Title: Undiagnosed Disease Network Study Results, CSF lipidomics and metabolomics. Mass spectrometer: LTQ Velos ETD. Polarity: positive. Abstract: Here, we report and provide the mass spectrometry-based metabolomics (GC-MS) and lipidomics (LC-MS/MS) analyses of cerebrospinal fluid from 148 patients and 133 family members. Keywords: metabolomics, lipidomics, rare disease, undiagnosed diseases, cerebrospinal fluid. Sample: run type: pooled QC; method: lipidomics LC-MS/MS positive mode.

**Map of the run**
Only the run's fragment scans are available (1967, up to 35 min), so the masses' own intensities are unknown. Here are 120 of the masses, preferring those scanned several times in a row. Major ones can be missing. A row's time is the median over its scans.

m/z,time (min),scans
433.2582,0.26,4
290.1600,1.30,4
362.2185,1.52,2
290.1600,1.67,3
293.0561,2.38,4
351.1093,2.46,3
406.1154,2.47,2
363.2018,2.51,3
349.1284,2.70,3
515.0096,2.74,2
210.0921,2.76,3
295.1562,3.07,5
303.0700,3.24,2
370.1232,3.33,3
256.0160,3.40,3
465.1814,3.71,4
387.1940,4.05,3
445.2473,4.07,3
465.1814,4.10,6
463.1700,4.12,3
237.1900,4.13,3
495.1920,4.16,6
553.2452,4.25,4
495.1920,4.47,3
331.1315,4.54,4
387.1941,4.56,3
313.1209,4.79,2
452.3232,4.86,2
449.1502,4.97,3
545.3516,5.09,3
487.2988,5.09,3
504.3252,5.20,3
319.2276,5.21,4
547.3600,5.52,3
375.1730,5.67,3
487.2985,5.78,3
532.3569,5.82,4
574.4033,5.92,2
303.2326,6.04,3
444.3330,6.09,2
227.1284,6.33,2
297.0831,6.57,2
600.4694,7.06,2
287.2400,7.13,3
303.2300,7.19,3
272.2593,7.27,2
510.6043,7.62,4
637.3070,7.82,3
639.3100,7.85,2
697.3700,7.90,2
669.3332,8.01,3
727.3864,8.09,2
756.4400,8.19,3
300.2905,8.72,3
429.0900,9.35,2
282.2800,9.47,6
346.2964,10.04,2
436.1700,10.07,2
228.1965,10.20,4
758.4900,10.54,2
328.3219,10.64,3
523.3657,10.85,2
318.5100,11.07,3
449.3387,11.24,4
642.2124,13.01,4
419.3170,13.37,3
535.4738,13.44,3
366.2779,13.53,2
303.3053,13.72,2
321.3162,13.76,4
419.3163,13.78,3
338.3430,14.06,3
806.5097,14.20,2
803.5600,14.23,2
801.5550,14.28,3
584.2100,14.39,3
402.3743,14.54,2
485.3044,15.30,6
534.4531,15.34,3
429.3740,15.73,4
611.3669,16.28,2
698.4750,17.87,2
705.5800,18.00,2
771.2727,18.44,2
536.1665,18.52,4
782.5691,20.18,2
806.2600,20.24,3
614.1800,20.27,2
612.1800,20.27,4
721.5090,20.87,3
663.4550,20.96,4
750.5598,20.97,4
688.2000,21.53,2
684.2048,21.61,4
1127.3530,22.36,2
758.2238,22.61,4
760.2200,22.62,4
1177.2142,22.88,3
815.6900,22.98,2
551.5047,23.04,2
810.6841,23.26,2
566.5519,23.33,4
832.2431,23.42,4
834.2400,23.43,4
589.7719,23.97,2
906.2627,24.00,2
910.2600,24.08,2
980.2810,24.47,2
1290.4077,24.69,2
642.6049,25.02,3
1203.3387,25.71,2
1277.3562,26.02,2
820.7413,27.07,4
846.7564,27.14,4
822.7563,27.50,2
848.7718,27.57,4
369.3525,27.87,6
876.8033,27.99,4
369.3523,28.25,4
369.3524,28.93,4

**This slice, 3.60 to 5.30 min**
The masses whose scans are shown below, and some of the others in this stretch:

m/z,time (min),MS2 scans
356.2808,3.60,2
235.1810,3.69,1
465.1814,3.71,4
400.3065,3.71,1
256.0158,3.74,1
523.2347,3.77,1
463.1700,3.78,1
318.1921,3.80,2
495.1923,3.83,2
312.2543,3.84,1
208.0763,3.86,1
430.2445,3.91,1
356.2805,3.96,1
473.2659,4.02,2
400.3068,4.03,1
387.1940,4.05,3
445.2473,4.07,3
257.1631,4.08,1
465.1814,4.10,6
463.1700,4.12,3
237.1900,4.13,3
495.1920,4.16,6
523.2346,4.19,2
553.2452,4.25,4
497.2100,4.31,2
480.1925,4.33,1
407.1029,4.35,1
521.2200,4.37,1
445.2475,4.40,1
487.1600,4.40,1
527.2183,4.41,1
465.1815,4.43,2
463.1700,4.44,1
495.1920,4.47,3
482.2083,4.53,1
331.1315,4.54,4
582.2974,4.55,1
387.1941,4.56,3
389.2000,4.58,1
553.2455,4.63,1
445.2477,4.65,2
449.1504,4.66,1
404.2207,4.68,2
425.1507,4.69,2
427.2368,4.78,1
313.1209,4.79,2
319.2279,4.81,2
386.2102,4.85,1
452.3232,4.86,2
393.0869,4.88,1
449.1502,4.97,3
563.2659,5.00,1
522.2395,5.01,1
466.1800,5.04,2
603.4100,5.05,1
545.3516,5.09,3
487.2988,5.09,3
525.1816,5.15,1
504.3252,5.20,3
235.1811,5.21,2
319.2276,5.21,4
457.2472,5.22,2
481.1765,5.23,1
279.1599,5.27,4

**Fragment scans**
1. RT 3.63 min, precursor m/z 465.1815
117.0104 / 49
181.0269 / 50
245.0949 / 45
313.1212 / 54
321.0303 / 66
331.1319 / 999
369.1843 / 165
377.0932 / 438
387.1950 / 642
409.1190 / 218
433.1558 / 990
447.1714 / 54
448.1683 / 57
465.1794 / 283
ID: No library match. Candidate ion formulas, none certain: C20H35O8P2+ 0.62. The first would be C20H34O8P2 as [M+H]+. Under C20H35O8P2+: fragments: 447.1714 C20H33O7P2+, 433.1558 C19H31O7P2+, 409.1190 C16H27O8P2+, 377.0932 C15H23O7P2+, 369.1843 C19H30O5P+, 321.0303 C11H15O7P2+, 313.1212 C15H22O5P+, 245.0949 C11H18O4P+, 181.0269 C5H10O5P+. Mass differences fit CH4O to 433.1558, C4H8 to 409.1190.

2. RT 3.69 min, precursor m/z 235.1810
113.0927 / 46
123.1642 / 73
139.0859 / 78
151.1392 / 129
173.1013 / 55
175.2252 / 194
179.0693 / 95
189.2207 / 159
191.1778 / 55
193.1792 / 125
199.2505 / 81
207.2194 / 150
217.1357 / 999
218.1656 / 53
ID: Ion formula probably C14H23N2O+. This scan alone may not settle the call.

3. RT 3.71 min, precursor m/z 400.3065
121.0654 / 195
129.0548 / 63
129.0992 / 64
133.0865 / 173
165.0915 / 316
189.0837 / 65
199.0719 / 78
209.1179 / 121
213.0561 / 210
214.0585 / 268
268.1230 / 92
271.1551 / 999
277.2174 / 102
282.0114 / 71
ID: Ion formula probably C22H42NO5+. This scan alone may not settle the call. Estimated probability 0.75.
Peaks:
271.1551 C14H23O5+
209.1179 C12H17O3+
165.0915 C10H13O2+
129.0548 C6H9O3+
121.0654 C8H9O+

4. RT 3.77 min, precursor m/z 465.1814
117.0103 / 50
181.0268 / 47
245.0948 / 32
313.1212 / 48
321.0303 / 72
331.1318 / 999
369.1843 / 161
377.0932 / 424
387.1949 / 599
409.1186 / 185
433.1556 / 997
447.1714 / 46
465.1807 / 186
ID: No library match. Candidate ion formulas, none certain: C20H35O8P2+ 0.67. The first would be C20H34O8P2 as [M+H]+. Under C20H35O8P2+: assigned product ions: 447.1714 C20H33O7P2+, 433.1556 C19H31O7P2+, 409.1186 C16H27O8P2+, 377.0932 C15H23O7P2+, 369.1843 C19H30O5P+, 321.0303 C11H15O7P2+, 313.1212 C15H22O5P+, 181.0268 C5H10O5P+. Mass differences fit CH4O to 433.1556, C4H8 to 409.1186.

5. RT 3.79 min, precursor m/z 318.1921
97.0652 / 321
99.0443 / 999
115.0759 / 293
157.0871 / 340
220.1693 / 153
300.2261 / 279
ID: Ion formula probably C15H28NO6+. Estimated probability 0.68.
Peaks:
157.0871 C8H13O3+
115.0759 C6H11O2+
99.0443 C5H7O2+
97.0652 C6H9O+

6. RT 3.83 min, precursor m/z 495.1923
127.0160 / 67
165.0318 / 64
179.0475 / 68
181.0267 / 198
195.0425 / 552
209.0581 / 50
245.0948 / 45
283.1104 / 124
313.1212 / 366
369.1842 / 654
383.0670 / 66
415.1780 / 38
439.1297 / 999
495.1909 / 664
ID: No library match. Candidate ion formulas, none certain: C21H37O9P2+ 0.64. The first would be C21H36O9P2 as [M+H]+. Under C21H37O9P2+: assigned product ions: 439.1297 C17H29O9P2+, 383.0670 C13H21O9P2+, 369.1842 C19H30O5P+, 313.1212 C15H22O5P+, 283.1104 C14H20O4P+, 245.0948 C11H18O4P+, 209.0581 C7H14O5P+, 195.0425 C6H12O5P+, 181.0267 C5H10O5P+, 179.0475 C6H12O4P+, 165.0318 C5H10O4P+, 127.0160 C2H8O4P+. Mass differences fit C4H8 to 439.1297.

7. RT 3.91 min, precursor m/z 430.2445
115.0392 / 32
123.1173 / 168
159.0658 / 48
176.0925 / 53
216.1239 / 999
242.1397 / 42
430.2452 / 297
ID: Composition C21H36NO8+; not identified further. Estimated probability 0.99. Likely class: Carboxylic acids and derivatives.
Peaks:
430.2452 C21H36NO8+ (precursor)
242.1397 C12H20NO4+
216.1239 C10H18NO4+
176.0925 C7H14NO4+
159.0658 C7H11O4+
123.1173 C9H15+

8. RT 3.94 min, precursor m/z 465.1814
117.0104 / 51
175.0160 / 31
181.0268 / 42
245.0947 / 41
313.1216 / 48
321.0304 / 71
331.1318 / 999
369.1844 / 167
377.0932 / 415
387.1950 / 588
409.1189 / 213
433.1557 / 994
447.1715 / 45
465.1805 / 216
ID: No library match. Candidate ion formulas, none certain: C20H35O8P2+ 0.67. The first would be C20H34O8P2 as [M+H]+. Under C20H35O8P2+: peaks explained: 447.1715 C20H33O7P2+, 433.1557 C19H31O7P2+, 409.1189 C16H27O8P2+, 377.0932 C15H23O7P2+, 369.1844 C19H30O5P+, 321.0304 C11H15O7P2+, 313.1216 C15H22O5P+, 245.0947 C11H18O4P+, 181.0268 C5H10O5P+. Mass differences fit CH4O to 433.1557, C4H8 to 409.1189.

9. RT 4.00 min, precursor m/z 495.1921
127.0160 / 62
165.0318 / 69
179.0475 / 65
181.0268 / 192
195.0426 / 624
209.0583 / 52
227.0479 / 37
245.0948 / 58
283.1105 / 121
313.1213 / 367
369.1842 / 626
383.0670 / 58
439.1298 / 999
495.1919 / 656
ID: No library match. Candidate ion formulas, none certain: C21H37O9P2+ 0.82. The first would be C21H36O9P2 as [M+H]+. Under C21H37O9P2+: assigned ions: 439.1298 C17H29O9P2+, 383.0670 C13H21O9P2+, 369.1842 C19H30O5P+, 313.1213 C15H22O5P+, 283.1105 C14H20O4P+, 245.0948 C11H18O4P+, 209.0583 C7H14O5P+, 195.0426 C6H12O5P+, 181.0268 C5H10O5P+, 179.0475 C6H12O4P+, 165.0318 C5H10O4P+, 127.0160 C2H8O4P+. Mass differences fit C4H8 to 439.1298.

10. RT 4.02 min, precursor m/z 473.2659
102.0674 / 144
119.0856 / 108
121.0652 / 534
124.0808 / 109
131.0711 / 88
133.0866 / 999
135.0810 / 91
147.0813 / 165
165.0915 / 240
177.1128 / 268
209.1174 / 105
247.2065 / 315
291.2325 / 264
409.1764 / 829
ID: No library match. Formula: undetermined. Small ions: 135.0810 C9H11O+, 133.0866 C6H13O3+, 131.0711 C6H11O3+, 121.0652 C8H9O+, 119.0856 C9H11+.

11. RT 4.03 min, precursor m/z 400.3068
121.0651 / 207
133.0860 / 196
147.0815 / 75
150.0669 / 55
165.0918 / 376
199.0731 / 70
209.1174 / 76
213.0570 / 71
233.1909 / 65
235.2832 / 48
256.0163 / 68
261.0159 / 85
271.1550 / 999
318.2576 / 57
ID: Tentatively Triton X-45(n=4), CC(C)(C)CC(C)(C)c1ccc(OCCOCCOCCOCCO)cc1 or a related isomer (C22H38O5, [M+NH4]+). Estimated probability 0.52.
Peaks:
271.1550 C14H23O5+
209.1174 C12H17O3+
165.0918 C10H13O2+
147.0815 C10H11O+
121.0651 C8H9O+
Possible structures for C22H38O5 [M+NH4]+ (probability):
42% Triton X-45(n=4), CC(C)(C)CC(C)(C)c1ccc(OCCOCCOCCOCCO)cc1
4% CCCCCC(C)(C)c1ccc(OCCOCCOCCOCCO)cc1
54% not listed

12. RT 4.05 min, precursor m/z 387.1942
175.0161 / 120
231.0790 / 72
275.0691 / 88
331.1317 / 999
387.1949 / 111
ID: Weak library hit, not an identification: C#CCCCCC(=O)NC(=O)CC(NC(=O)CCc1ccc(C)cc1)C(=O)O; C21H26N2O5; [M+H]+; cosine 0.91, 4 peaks. Candidate ion formulas, none certain: C19H32O6P+ 0.57; C24H28NaO3+ 0.09. Under C19H32O6P+: fragments: 331.1317 C15H24O6P+, 275.0691 C11H16O6P+, 231.0790 C10H16O4P+, 175.0161 C6H8O4P+. Mass differences fit C4H8 to 331.1317.

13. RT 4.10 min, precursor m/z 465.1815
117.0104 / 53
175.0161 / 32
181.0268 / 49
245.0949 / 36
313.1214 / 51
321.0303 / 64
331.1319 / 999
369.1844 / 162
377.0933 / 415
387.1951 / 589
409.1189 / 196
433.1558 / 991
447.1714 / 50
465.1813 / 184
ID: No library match. Candidate ion formulas, none certain: C20H35O8P2+ 0.62. The first would be C20H34O8P2 as [M+H]+. Under C20H35O8P2+: assigned product ions: 447.1714 C20H33O7P2+, 433.1558 C19H31O7P2+, 409.1189 C16H27O8P2+, 377.0933 C15H23O7P2+, 369.1844 C19H30O5P+, 321.0303 C11H15O7P2+, 313.1214 C15H22O5P+, 181.0268 C5H10O5P+. Mass differences fit CH4O to 433.1558, C4H8 to 409.1189.

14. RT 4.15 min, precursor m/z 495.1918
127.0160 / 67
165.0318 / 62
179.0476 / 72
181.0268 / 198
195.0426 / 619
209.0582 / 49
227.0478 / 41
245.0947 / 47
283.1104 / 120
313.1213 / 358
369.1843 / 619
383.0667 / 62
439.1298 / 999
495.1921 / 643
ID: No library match. Candidate ion formulas, none certain: C21H37O9P2+ 0.68. The first would be C21H36O9P2 as [M+H]+. Under C21H37O9P2+: peaks explained: 439.1298 C17H29O9P2+, 383.0667 C13H21O9P2+, 369.1843 C19H30O5P+, 313.1213 C15H22O5P+, 283.1104 C14H20O4P+, 245.0947 C11H18O4P+, 227.0478 C10H12O4P+, 209.0582 C7H14O5P+, 195.0426 C6H12O5P+, 181.0268 C5H10O5P+, 179.0476 C6H12O4P+, 165.0318 C5H10O4P+, 127.0160 C2H8O4P+. Mass differences fit C4H8 to 439.1298.

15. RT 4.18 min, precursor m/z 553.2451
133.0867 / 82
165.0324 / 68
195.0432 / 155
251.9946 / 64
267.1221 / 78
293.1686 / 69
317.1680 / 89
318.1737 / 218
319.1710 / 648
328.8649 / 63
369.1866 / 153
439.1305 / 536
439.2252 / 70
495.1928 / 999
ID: Ion formula probably C29H38NaO9+. This scan alone may not settle the call. Much of the strong signal is not assigned to this ion.

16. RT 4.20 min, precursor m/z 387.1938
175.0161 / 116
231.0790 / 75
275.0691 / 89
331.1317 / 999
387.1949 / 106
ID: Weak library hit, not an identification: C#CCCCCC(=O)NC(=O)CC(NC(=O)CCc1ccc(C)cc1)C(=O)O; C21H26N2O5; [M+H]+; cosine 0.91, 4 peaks. Candidate ion formulas, none certain: C19H32O6P+ 0.53. Under C19H32O6P+: assigned product ions: 331.1317 C15H24O6P+, 275.0691 C11H16O6P+, 231.0790 C10H16O4P+, 175.0161 C6H8O4P+. Mass differences fit C4H8 to 331.1317.

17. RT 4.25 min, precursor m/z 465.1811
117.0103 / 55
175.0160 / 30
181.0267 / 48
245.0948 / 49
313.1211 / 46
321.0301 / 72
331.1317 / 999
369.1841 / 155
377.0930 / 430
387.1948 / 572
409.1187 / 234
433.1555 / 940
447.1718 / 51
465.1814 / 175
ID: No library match. Candidate ion formulas, none certain: C20H35O8P2+ 0.65. The first would be C20H34O8P2 as [M+H]+. Under C20H35O8P2+: assigned product ions: 447.1718 C20H33O7P2+, 433.1555 C19H31O7P2+, 409.1187 C16H27O8P2+, 377.0930 C15H23O7P2+, 369.1841 C19H30O5P+, 321.0301 C11H15O7P2+, 313.1211 C15H22O5P+, 245.0948 C11H18O4P+, 181.0267 C5H10O5P+. Mass differences fit CH4O to 433.1555, C4H8 to 409.1187.

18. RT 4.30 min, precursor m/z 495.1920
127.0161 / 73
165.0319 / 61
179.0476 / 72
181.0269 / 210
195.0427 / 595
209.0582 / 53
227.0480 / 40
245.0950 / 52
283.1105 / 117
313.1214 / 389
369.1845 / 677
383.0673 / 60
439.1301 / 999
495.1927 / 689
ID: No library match. Candidate ion formulas, none certain: C21H37O9P2+ 0.82. The first would be C21H36O9P2 as [M+H]+. Under C21H37O9P2+: peaks explained: 439.1301 C17H29O9P2+, 383.0673 C13H21O9P2+, 369.1845 C19H30O5P+, 313.1214 C15H22O5P+, 283.1105 C14H20O4P+, 245.0950 C11H18O4P+, 209.0582 C7H14O5P+, 195.0427 C6H12O5P+, 181.0269 C5H10O5P+, 179.0476 C6H12O4P+, 165.0319 C5H10O4P+, 127.0161 C2H8O4P+. Mass differences fit C4H8 to 439.1301.

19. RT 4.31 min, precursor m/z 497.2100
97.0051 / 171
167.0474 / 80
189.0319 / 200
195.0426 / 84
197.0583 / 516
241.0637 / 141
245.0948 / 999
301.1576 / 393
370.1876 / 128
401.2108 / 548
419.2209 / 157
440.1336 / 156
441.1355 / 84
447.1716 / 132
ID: Ion formula probably C21H39O9P2+. Estimated probability 0.51.
Peaks:
447.1716 C20H33O7P2+
401.2108 C20H34O6P+ loss of CH5O3P
301.1576 C15H26O4P+
245.0948 C11H18O4P+
241.0637 C11H14O4P+
197.0583 C6H14O5P+
195.0426 C6H12O5P+
189.0319 C7H10O4P+
167.0474 C5H12O4P+
97.0051 CH6O3P+

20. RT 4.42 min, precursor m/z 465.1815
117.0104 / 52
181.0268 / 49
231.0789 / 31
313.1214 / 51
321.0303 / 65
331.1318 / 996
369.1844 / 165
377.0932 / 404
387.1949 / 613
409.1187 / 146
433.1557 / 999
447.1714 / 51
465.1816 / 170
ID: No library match. Candidate ion formulas, none certain: C20H35O8P2+ 0.65. The first would be C20H34O8P2 as [M+H]+. Under C20H35O8P2+: fragments: 447.1714 C20H33O7P2+, 433.1557 C19H31O7P2+, 409.1187 C16H27O8P2+, 377.0932 C15H23O7P2+, 369.1844 C19H30O5P+, 321.0303 C11H15O7P2+, 313.1214 C15H22O5P+, 181.0268 C5H10O5P+. Mass differences fit CH4O to 433.1557, C4H8 to 409.1187.

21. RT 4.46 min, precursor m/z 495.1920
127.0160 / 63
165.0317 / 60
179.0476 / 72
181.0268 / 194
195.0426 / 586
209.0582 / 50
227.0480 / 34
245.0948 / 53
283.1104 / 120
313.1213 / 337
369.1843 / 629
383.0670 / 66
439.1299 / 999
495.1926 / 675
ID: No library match. Candidate ion formulas, none certain: C21H37O9P2+ 0.82. The first would be C21H36O9P2 as [M+H]+. Under C21H37O9P2+: assigned product ions: 439.1299 C17H29O9P2+, 383.0670 C13H21O9P2+, 369.1843 C19H30O5P+, 313.1213 C15H22O5P+, 283.1104 C14H20O4P+, 245.0948 C11H18O4P+, 209.0582 C7H14O5P+, 195.0426 C6H12O5P+, 181.0268 C5H10O5P+, 179.0476 C6H12O4P+, 165.0317 C5H10O4P+, 127.0160 C2H8O4P+. Mass differences fit C4H8 to 439.1299.

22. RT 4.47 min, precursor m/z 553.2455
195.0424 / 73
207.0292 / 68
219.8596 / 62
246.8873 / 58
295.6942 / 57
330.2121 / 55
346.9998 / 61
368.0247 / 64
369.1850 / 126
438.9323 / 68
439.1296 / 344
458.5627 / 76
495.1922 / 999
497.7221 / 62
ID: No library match. Formula: undetermined.

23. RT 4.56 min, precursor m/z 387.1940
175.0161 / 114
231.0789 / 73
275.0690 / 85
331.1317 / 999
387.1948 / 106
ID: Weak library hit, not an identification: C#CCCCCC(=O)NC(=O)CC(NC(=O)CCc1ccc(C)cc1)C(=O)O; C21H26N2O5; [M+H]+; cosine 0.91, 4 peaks. Candidate ion formulas, none certain: C19H32O6P+ 0.56; C24H28NaO3+ 0.09. Under C19H32O6P+: assigned ions: 331.1317 C15H24O6P+, 275.0690 C11H16O6P+, 231.0789 C10H16O4P+, 175.0161 C6H8O4P+. Mass differences fit C4H8 to 331.1317.

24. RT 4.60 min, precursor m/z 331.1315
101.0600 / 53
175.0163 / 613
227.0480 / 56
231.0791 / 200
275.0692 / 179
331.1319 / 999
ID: Ion formula probably C15H24O6P+. Estimated probability 0.50.
Peaks:
331.1319 C15H24O6P+ (precursor)
275.0692 C11H16O6P+ loss of C4H8
231.0791 C10H16O4P+
227.0480 C10H12O4P+
175.0163 C6H8O4P+
101.0600 C5H9O2+
Possible structures for C15H23O6P [M+H]+ (probability):
15% CCCCOP(=O)(OCC1(CO)COC1)Oc1ccccc1 (in silico)
85% not listed

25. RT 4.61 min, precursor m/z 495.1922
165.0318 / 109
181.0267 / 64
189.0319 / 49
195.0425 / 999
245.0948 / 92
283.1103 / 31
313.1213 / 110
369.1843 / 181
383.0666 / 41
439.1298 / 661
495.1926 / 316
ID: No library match. Candidate ion formulas, none certain: C21H37O9P2+ 0.69. The first would be C21H36O9P2 as [M+H]+. Under C21H37O9P2+: assigned product ions: 439.1298 C17H29O9P2+, 383.0666 C13H21O9P2+, 369.1843 C19H30O5P+, 313.1213 C15H22O5P+, 245.0948 C11H18O4P+, 195.0425 C6H12O5P+, 189.0319 C7H10O4P+, 181.0267 C5H10O5P+, 165.0318 C5H10O4P+. Mass differences fit C4H8 to 439.1298.

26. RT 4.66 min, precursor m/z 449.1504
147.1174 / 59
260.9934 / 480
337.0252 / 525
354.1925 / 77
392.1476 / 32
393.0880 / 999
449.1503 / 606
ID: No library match. Formula: undetermined. Mass differences fit C4H8 to 393.0880. Small ions: 147.1174 C11H15+.

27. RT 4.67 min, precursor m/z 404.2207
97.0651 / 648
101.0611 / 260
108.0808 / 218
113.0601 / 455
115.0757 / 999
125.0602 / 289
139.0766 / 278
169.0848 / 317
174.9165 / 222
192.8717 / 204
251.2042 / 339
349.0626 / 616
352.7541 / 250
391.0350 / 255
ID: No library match. Formula: undetermined. Small ions: 139.0766 C8H11O2+, 125.0602 C7H9O2+, 115.0757 C6H11O2+, 113.0601 C6H9O2+, 108.0808 C7H10N+, 97.0651 C6H9O+.

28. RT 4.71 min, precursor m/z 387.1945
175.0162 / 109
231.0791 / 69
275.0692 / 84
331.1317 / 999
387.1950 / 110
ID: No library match. Candidate ion formulas, none certain: C19H32O6P+ 0.45. Mass differences fit C4H8 to 331.1317.

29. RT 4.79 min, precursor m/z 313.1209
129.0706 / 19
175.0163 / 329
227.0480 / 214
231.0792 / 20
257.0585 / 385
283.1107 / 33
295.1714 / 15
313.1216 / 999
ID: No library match. Candidate ion formulas, none certain: C15H22O5P+ 0.62; C20H18NaO2+ 0.14. The first would be C15H21O5P as [M+H]+. Under C15H22O5P+: assigned ions: 283.1107 C14H20O4P+, 257.0585 C11H14O5P+, 231.0792 C10H16O4P+, 227.0480 C10H12O4P+, 175.0163 C6H8O4P+, 129.0706 C10H9+. Mass differences fit C4H8 to 257.0585.

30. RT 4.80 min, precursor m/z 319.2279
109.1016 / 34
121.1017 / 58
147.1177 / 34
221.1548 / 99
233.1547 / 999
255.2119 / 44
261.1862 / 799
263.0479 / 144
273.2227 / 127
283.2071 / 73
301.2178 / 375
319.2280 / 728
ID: Composition C20H31O3+; not identified further. Estimated probability 1.00.
Peaks:
319.2280 C20H31O3+ (precursor)
301.2178 C20H29O2+ loss of H2O
283.2071 C20H27O+ loss of 2 H2O
273.2227 C19H29O+ loss of CH2O2
261.1862 C17H25O2+ loss of C3H6O
255.2119 C19H27+ loss of CH2O2 + H2O
233.1547 C15H21O2+ loss of C5H10O
221.1548 C14H21O2+ loss of C6H10O
121.1017 C9H13+

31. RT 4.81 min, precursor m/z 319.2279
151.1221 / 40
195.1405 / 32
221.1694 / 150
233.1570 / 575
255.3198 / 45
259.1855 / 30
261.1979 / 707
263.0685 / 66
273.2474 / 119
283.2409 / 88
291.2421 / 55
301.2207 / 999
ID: Composition C20H31O3+; not identified further. This scan alone may not settle the call. Much of the strong signal is not assigned to this ion.

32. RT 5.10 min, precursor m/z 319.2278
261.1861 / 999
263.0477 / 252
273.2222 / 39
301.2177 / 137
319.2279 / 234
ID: Composition C20H31O3+; not identified further. Estimated probability 1.00.
Peaks:
319.2279 C20H31O3+ (precursor)
301.2177 C20H29O2+ loss of H2O
261.1861 C17H25O2+ loss of C3H6O

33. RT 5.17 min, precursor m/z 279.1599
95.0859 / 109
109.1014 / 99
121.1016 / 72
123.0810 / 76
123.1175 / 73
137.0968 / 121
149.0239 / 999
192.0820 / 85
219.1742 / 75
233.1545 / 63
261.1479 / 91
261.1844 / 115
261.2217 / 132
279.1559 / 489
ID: Ion C16H23O4+, likely [M+H]+ of C16H22O4; structure open. Estimated probability 0.90. Likely class: Benzene and substituted derivatives.
Peaks:
233.1545 C15H21O2+ loss of CH2O2
149.0239 C8H5O3+
137.0968 C9H13O+
123.1175 C9H15+
123.0810 C8H11O+
121.1016 C9H13+
109.1014 C8H13+
95.0859 C7H11+
Possible structures for C16H22O4 [M+H]+ (probability):
10% Dibutyl phthalate, CCCCOC(=O)c1ccccc1C(=O)OCCCC
4% Diisobutyl phthalate, CC(C)COC(=O)c1ccccc1C(=O)OCC(C)C
3% Octyl hydrogen phthalate, CCCCCCCCOC(=O)c1ccccc1C(=O)O
83% not listed

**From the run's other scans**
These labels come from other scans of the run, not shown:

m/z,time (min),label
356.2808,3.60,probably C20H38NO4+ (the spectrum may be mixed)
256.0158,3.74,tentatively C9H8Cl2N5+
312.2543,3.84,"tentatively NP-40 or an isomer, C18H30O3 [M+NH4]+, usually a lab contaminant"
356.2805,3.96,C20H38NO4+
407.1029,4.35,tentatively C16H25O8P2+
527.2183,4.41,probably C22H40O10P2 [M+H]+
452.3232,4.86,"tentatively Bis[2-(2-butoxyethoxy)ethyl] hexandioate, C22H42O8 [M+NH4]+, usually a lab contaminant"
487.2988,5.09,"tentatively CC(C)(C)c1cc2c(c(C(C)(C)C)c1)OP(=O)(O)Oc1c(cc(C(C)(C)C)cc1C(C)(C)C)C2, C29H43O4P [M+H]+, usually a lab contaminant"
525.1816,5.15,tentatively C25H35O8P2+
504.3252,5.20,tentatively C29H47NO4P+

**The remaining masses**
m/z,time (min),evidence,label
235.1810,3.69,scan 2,tentatively C14H23N2O+
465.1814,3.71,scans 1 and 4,not assigned
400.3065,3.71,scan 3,tentatively C22H42NO5+
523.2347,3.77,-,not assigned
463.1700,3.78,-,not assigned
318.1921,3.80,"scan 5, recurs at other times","tentatively C15H28NO6+ (perhaps background, or a peak's tail)"
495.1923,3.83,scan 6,not assigned
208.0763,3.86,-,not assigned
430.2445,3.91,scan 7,C21H36NO8+
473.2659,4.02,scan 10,not assigned
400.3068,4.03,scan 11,"tentatively Triton X-45(n=4) or an isomer, C22H38O5 [M+NH4]+, usually a lab contaminant"
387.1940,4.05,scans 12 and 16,not assigned
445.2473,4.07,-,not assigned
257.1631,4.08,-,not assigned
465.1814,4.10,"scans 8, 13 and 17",not assigned
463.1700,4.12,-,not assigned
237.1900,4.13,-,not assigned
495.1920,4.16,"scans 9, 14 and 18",not assigned
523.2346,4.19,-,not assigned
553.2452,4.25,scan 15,tentatively C29H38NaO9+ (the spectrum may be mixed)
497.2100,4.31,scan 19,tentatively C21H39O9P2+
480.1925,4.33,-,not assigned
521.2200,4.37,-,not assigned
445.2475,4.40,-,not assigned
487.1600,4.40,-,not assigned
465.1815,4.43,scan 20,not assigned
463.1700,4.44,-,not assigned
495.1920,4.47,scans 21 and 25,not assigned
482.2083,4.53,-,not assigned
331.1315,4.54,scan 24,tentatively C15H24O6P+
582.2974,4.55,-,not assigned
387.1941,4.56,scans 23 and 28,not assigned
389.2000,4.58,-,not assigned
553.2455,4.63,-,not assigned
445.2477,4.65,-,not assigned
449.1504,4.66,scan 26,not assigned
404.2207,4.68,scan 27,not assigned
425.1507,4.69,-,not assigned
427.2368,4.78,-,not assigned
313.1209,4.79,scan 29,not assigned
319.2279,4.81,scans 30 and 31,C20H31O3+
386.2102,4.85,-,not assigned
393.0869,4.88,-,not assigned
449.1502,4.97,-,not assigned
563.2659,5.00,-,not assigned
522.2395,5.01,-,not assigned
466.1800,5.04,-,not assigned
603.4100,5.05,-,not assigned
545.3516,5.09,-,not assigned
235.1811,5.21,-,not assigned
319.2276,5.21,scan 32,C20H31O3+
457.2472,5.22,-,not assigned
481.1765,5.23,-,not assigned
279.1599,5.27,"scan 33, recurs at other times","probably C16H22O4 [M+H]+ (perhaps background, or a peak's tail)"